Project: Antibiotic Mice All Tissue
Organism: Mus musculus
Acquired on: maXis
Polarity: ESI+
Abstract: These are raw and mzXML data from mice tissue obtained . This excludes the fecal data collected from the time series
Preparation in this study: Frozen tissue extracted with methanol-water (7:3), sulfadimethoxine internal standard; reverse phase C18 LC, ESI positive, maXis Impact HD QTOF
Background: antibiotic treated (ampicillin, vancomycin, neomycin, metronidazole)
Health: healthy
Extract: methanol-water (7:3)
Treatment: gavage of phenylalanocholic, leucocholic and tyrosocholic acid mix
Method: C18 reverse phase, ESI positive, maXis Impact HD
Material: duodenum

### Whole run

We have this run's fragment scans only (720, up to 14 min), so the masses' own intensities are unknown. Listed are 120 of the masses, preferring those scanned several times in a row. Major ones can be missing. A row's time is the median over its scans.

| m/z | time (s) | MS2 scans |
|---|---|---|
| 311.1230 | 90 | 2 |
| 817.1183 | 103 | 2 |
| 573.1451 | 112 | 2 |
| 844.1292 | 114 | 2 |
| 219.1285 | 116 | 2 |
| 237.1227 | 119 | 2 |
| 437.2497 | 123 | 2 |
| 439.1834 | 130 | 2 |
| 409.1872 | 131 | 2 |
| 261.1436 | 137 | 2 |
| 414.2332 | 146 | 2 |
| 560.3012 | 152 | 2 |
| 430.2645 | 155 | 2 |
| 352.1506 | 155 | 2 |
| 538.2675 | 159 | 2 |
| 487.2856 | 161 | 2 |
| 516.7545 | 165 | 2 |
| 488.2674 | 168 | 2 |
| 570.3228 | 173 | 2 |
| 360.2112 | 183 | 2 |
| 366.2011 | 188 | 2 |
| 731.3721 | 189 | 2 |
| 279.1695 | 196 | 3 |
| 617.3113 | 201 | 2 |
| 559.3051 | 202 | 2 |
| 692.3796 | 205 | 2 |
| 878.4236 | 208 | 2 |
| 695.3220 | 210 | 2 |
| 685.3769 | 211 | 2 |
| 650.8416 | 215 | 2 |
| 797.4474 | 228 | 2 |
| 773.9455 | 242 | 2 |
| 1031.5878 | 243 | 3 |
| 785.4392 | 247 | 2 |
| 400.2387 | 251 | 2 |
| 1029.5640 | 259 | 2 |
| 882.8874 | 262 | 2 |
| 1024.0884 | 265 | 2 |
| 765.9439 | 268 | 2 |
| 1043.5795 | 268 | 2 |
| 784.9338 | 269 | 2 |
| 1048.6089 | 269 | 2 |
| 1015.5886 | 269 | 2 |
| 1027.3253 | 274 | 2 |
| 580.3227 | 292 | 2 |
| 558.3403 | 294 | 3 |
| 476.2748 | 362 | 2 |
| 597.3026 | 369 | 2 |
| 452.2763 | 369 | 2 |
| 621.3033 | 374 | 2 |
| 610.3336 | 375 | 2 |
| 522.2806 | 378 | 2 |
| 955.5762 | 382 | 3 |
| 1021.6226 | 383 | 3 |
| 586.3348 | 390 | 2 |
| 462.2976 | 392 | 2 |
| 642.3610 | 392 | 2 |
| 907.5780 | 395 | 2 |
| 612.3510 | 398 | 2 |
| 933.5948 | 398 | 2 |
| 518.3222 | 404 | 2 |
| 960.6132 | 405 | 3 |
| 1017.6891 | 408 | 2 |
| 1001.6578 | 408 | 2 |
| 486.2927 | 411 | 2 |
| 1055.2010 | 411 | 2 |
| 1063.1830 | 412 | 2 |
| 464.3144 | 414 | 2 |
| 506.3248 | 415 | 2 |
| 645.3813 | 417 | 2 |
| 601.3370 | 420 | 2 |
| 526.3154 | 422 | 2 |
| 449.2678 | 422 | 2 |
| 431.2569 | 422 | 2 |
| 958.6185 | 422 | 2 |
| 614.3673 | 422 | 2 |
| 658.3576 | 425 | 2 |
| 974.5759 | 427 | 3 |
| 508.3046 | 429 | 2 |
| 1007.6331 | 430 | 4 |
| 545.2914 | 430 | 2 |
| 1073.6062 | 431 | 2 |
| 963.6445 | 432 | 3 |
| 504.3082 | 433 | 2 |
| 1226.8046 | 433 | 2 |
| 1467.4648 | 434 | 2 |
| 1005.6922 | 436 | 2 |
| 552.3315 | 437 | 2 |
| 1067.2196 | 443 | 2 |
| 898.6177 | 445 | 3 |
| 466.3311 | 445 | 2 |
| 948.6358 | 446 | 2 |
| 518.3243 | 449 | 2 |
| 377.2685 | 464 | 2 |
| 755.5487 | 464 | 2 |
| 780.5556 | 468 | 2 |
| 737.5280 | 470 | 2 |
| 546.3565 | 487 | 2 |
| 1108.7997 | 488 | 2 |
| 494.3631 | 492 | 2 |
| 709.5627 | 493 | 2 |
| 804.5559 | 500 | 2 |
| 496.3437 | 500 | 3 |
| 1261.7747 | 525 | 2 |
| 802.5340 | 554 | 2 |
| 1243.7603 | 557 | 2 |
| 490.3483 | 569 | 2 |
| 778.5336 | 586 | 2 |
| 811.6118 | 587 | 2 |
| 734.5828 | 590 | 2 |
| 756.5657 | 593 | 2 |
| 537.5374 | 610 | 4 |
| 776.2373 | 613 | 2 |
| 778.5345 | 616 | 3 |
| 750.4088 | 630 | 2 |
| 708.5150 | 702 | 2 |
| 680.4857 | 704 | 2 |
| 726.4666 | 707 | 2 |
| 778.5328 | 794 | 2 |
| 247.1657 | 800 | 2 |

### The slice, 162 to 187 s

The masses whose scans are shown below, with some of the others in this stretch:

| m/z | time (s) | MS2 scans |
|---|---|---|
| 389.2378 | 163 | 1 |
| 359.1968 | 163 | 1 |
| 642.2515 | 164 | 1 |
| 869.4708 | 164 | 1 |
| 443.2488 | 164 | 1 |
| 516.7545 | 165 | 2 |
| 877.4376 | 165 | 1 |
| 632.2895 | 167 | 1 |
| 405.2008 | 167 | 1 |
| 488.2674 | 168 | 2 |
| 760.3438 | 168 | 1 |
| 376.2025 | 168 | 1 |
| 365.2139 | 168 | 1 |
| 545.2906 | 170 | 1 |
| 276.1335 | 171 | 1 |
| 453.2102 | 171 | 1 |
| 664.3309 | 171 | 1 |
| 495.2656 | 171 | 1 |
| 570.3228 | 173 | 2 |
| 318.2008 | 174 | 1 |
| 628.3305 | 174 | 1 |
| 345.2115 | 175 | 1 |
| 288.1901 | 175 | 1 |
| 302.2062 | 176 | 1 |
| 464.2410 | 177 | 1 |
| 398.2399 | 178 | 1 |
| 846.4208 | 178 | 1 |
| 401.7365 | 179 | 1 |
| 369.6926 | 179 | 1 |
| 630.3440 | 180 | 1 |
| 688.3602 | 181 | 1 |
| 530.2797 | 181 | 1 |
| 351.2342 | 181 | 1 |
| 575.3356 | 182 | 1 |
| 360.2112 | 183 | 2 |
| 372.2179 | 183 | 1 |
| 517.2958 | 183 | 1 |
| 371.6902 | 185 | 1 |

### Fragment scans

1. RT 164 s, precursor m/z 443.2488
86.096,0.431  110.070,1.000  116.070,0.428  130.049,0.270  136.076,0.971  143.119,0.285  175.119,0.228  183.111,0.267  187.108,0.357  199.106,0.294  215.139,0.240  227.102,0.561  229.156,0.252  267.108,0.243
Ion C20H35N4O7+, likely [M+H]+ of C20H34N4O7; structure open. A better scan would help confirm this.
Annotated peaks: 267.108 = C11H15N4O4+ (C9H20O3 lost); 227.102 = C10H15N2O4+; 215.139 = C10H19N2O3+; 187.108 = C8H15N2O3+; 183.111 = C9H15N2O2+; 175.119 = C6H15N4O2+; 143.119 = C7H15N2O+; 136.076 = C8H10NO+; 116.070 = C5H10NO2+; 110.070 = C5H8N3+; 86.096 = C5H12N+
Chance of each structure for C20H34N4O7 [M+H]+: CC(C)C(N)C(=O)NC(C(=O)NC(CCC(=O)O)C(=O)N1CCCC1C(=O)O)C(C)C (in silico): 12%; CCC(C)C(NC(=O)C(C)(C)N)C(=O)NC(CCC(=O)O)C(=O)N1CCCC1C(=O)O (in silico): 3%; other: 85%

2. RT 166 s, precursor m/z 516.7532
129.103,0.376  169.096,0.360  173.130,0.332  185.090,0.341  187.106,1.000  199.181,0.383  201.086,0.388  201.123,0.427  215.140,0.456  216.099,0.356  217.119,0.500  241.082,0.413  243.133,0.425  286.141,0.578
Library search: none. No confident formula.

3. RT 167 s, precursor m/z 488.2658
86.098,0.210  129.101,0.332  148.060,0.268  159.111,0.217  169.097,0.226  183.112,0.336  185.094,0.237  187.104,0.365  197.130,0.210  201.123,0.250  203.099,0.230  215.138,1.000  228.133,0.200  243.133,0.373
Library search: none. No confident formula. Small ions: 86.098 C5H12N+. Commonly read as 86.098 (leucine or isoleucine immonium), though other structures fit.

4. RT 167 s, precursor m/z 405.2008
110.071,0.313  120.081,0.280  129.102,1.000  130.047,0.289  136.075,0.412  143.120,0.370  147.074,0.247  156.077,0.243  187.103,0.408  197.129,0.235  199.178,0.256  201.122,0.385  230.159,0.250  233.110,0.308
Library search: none. No confident formula.

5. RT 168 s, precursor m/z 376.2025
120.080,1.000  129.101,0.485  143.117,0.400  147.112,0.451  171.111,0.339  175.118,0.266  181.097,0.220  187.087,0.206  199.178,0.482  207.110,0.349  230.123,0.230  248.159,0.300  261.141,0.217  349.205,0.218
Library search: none. No confident formula.

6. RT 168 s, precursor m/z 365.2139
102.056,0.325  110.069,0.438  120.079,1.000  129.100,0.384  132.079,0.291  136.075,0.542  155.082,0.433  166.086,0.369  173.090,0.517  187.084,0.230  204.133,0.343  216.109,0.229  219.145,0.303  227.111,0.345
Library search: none. No confident formula. Small ions: 102.056 C4H8NO2+.

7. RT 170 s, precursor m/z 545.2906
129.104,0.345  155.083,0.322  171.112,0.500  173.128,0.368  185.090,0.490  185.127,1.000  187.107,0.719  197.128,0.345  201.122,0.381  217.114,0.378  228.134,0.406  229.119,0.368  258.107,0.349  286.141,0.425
Ion formula probably C23H41N6O9+. A better scan would help confirm this.
Annotated peaks: 228.134 = C10H18N3O3+; 201.122 = C9H17N2O3+; 197.128 = C10H17N2O2+; 187.107 = C8H15N2O3+; 185.127 = C9H17N2O2+; 173.128 = C8H17N2O2+; 155.083 = C7H11N2O2+; 129.104 = C6H13N2O+

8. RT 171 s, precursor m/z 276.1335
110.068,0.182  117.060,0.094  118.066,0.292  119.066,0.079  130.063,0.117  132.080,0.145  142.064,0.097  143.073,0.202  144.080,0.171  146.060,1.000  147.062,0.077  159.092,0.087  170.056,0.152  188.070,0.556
[M+H]+ of C14H17N3O3; a weak lead is Alanyl-tryptophan, CC(N)C(=O)NC(Cc1c[nH]c2ccccc12)C(=O)O or something close to it. Class: Carboxylic acids and derivatives.
Annotated peaks: 188.070 = C11H10NO2+ (C3H8N2O lost); 170.056 = C6H8N3O3+ (C8H10 lost); 159.092 = C10H11N2+ (C4H7NO3 lost); 146.060 = C9H8NO+ (C5H10N2O2 lost); 144.080 = C10H10N+ (C4H8N2O3 lost); 142.064 = C10H8N+ (C4H10N2O3 lost); 132.080 = C9H10N+ (C5H8N2O3 lost); 118.066 = C8H8N+ (C6H10N2O3 lost)

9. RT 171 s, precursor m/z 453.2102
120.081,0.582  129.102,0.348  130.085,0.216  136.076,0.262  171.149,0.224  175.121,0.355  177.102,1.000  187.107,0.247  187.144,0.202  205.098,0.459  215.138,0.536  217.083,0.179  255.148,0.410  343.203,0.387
Ion formula probably C24H29N4O5+. A better scan would help confirm this.
Annotated peaks: 343.203 = C20H27N2O3+ (C4H2N2O2 lost); 215.138 = C10H19N2O3+; 205.098 = C11H13N2O2+; 187.144 = C9H19N2O2+; 187.107 = C8H15N2O3+; 177.102 = C10H13N2O+; 171.149 = C9H19N2O+; 136.076 = C8H10NO+; 129.102 = C6H13N2O+; 120.081 = C8H10N+

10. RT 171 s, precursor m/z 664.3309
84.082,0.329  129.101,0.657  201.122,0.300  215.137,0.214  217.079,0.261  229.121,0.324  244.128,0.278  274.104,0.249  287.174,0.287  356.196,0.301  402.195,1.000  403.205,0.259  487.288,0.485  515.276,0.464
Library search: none. No confident formula. Small ions: 84.082 C5H10N+. Commonly read as 84.082 (lysine or pipecolate immonium), though other structures fit.

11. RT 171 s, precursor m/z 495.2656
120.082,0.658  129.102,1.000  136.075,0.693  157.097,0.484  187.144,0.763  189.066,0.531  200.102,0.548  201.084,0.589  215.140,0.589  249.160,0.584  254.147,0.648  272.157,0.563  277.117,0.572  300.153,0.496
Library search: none. No confident formula.

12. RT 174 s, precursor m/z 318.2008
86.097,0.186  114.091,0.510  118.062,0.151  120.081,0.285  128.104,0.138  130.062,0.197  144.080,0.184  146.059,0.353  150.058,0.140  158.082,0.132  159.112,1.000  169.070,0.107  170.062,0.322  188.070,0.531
Ion C14H28N3O5+, likely [M+H]+ of C14H27N3O5; structure open. A better scan would help confirm this.
Annotated peaks: 159.112 = C7H15N2O2+ (C7H13NO3 lost); 158.082 = C7H12NO3+ (C7H16N2O2 lost); 146.059 = C9H8NO+; 144.080 = C10H10N+; 120.081 = C8H10N+; 114.091 = C6H12NO+; 86.097 = C5H12N+

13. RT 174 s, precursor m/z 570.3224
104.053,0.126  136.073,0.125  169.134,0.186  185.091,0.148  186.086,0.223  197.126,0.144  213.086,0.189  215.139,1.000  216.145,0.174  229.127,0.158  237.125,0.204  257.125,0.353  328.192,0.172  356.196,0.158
Ion formula probably C25H44N7O8+. A better scan would help confirm this.
Annotated peaks: 356.196 = C15H26N5O5+; 215.139 = C10H19N2O3+; 186.086 = C7H12N3O3+; 185.091 = C8H13N2O3+; 169.134 = C9H17N2O+; 136.073 = C3H10N3O3+

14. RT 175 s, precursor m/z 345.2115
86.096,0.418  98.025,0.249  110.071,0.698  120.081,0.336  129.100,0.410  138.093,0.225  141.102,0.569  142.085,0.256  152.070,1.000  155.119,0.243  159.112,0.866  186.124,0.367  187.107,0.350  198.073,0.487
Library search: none. No confident formula. Small ions: 98.025 C4H4NO2+, 86.096 C5H12N+. Commonly read as 86.096 (leucine or isoleucine immonium), though other structures fit.

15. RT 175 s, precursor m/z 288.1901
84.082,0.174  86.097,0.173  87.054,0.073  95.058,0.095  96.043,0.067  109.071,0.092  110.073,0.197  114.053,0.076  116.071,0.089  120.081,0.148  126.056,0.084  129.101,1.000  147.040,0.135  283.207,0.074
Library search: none. No confident formula. Small ions: 116.071 C5H10NO2+, 87.054 C3H7N2O+, 86.097 C5H12N+, 84.082 C5H10N+. Commonly read as 86.097 (leucine or isoleucine immonium), 84.082 (lysine or pipecolate immonium), though other structures fit.

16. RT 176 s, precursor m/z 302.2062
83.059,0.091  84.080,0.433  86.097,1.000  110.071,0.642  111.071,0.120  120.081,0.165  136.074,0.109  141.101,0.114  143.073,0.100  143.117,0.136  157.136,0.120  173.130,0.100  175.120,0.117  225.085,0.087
Ion formula probably C14H28N3O4+. A better scan would help confirm this.
Annotated peaks: 173.130 = C8H17N2O2+ (C6H11NO2 lost); 143.117 = C7H15N2O+ (C7H13NO3 lost); 141.101 = C7H13N2O+ (C7H15NO3 lost); 120.081 = C8H10N+; 110.071 = C5H8N3+ (C9H20O4 lost); 86.097 = C5H12N+; 84.080 = C5H10N+; 83.059 = C4H7N2+
Chance of each structure for C14H27N3O4 [M+H]+: Leu-Ala-Val, CC(C)CC(N)C(=O)NC(C)C(=O)NC(C(=O)O)C(C)C: 19%; Ile-Ala-Val, CCC(C)C(N)C(=O)NC(C)C(=O)NC(C(=O)O)C(C)C: 7%; Ala-Ile-Val, CCC(C)C(NC(=O)C(C)N)C(=O)NC(C(=O)O)C(C)C: 4%; Ala-Leu-Val, CC(C)CC(NC(=O)C(C)N)C(=O)NC(C(=O)O)C(C)C: 3%; other: 67%

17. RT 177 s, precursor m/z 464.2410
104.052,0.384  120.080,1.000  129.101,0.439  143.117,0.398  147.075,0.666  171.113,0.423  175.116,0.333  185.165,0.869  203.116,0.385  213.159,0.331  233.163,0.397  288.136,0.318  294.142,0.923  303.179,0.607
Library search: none. No confident formula. Small ions: 147.075 C5H11N2O3+.

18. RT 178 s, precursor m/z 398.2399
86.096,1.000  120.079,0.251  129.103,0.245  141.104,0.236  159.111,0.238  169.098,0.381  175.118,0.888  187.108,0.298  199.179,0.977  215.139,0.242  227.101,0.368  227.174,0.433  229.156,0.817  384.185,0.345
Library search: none. No confident formula. Small ions: 141.104 C7H13N2O+, 86.096 C5H12N+. Commonly read as 86.096 (leucine or isoleucine immonium), though other structures fit.

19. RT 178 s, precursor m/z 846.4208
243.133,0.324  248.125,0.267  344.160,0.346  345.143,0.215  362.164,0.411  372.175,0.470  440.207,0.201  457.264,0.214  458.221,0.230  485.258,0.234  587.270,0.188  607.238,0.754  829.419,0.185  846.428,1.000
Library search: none. No confident formula.

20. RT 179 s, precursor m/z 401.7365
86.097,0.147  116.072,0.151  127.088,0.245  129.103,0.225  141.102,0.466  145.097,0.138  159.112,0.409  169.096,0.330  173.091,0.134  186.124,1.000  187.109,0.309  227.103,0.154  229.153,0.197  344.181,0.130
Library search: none. No confident formula. Small ions: 127.088 C6H11N2O+, 116.072 C5H10NO2+, 86.097 C5H12N+.

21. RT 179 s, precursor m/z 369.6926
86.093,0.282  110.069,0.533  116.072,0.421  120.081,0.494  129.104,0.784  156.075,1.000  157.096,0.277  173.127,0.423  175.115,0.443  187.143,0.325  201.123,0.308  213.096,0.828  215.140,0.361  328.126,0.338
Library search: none. No confident formula. Small ions: 129.104 C6H13N2O+, 116.072 C5H10NO2+.

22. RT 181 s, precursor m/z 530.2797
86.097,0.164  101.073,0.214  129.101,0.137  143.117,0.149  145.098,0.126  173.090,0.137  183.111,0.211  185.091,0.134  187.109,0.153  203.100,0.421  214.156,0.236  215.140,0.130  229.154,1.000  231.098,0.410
Ion C23H40N5O9+, likely [M+H]+ of C23H39N5O9; structure open. A better scan would help confirm this.
Annotated peaks: 231.098 = C9H15N2O5+; 229.154 = C11H21N2O3+; 215.140 = C10H19N2O3+; 187.109 = C8H15N2O3+; 185.091 = C8H13N2O3+; 145.098 = C6H13N2O2+; 143.117 = C7H15N2O+; 129.101 = C6H13N2O+; 86.097 = C5H12N+

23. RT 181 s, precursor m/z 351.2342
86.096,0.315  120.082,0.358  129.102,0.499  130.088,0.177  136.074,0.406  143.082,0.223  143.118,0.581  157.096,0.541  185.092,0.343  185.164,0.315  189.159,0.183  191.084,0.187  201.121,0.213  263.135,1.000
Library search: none. No confident formula. Small ions: 130.088 C6H12NO2+, 86.096 C5H12N+. Commonly read as 86.096 (leucine or isoleucine immonium), though other structures fit.

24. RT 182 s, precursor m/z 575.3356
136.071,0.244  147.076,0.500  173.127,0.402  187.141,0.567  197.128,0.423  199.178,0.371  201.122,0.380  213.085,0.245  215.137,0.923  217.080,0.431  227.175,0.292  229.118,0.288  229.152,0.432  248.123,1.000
Ion formula probably C25H47N6O9+. A better scan would help confirm this.
Annotated peaks: 248.123 = C9H18N3O5+; 229.152 = C11H21N2O3+; 227.175 = C12H23N2O2+; 201.122 = C9H17N2O3+; 197.128 = C10H17N2O2+; 173.127 = C8H17N2O2+; 147.076 = C5H11N2O3+; 136.071 = C3H10N3O3+

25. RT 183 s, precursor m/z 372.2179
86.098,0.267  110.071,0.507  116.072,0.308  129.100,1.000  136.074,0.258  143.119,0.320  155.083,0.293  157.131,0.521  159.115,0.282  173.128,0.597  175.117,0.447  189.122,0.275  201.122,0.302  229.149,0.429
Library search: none. No confident formula. Small ions: 116.072 C5H10NO2+, 86.098 C5H12N+. Commonly read as 86.098 (leucine or isoleucine immonium), though other structures fit.

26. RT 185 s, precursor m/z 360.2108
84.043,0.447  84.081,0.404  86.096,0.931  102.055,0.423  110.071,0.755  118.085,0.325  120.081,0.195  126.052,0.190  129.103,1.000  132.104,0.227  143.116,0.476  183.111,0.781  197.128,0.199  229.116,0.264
Ion C16H30N3O6+, likely [M+H]+ of C16H29N3O6; structure open. A better scan would help confirm this.
Annotated peaks: 229.116 = C10H17N2O4+ (C6H13NO2 lost); 197.128 = C10H17N2O2+ (C6H13NO4 lost); 183.111 = C9H15N2O2+ (C7H15NO4 lost); 132.104 = C6H14NO2+; 129.103 = C6H13N2O+; 120.081 = C8H10N+; 118.085 = C5H12NO2+; 110.071 = C5H8N3+; 102.055 = C4H8NO2+; 86.096 = C5H12N+; 84.081 = C5H10N+; 84.043 = C4H6NO+

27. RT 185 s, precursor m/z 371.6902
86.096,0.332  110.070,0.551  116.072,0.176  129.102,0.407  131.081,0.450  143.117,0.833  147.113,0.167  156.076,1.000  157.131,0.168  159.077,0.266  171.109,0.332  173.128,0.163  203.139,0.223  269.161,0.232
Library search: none. No confident formula. Small ions: 116.072 C5H10NO2+, 86.096 C5H12N+. Commonly read as 86.096 (leucine or isoleucine immonium), though other structures fit.

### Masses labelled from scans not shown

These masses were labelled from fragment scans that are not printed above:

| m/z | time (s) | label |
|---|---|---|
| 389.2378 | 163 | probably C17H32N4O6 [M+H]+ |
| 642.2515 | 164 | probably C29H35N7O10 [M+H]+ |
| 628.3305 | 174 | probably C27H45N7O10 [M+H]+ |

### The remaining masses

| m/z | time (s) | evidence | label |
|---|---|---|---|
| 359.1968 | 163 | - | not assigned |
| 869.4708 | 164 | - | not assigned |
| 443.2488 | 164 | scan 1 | probably C20H34N4O7 [M+H]+ |
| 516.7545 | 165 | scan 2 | not assigned |
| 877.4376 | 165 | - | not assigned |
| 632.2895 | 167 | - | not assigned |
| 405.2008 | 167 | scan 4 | not assigned |
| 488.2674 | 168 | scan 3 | not assigned |
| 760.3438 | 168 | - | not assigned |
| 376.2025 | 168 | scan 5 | not assigned |
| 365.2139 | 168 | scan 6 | not assigned |
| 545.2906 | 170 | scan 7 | tentatively C23H41N6O9+ |
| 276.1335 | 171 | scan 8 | tentatively Alanyl-tryptophan or an isomer, C14H17N3O3 [M+H]+ |
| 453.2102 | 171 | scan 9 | tentatively C24H29N4O5+ |
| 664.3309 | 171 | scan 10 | not assigned |
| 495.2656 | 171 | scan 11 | not assigned |
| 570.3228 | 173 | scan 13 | tentatively C25H44N7O8+ |
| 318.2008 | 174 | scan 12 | probably C14H27N3O5 [M+H]+ |
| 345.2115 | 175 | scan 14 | not assigned |
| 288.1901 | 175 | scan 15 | not assigned |
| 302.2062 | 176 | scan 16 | tentatively C14H28N3O4+ |
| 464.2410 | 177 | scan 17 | not assigned |
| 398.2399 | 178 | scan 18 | not assigned |
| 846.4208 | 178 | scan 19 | not assigned |
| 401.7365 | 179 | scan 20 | not assigned |
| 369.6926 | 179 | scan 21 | not assigned |
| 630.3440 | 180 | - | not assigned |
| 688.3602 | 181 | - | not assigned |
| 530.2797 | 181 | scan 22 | probably C23H39N5O9 [M+H]+ |
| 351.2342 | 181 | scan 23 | not assigned |
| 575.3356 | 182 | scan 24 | tentatively C25H47N6O9+ |
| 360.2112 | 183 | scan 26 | probably C16H29N3O6 [M+H]+ |
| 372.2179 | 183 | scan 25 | not assigned |
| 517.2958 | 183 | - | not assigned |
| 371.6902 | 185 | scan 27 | not assigned |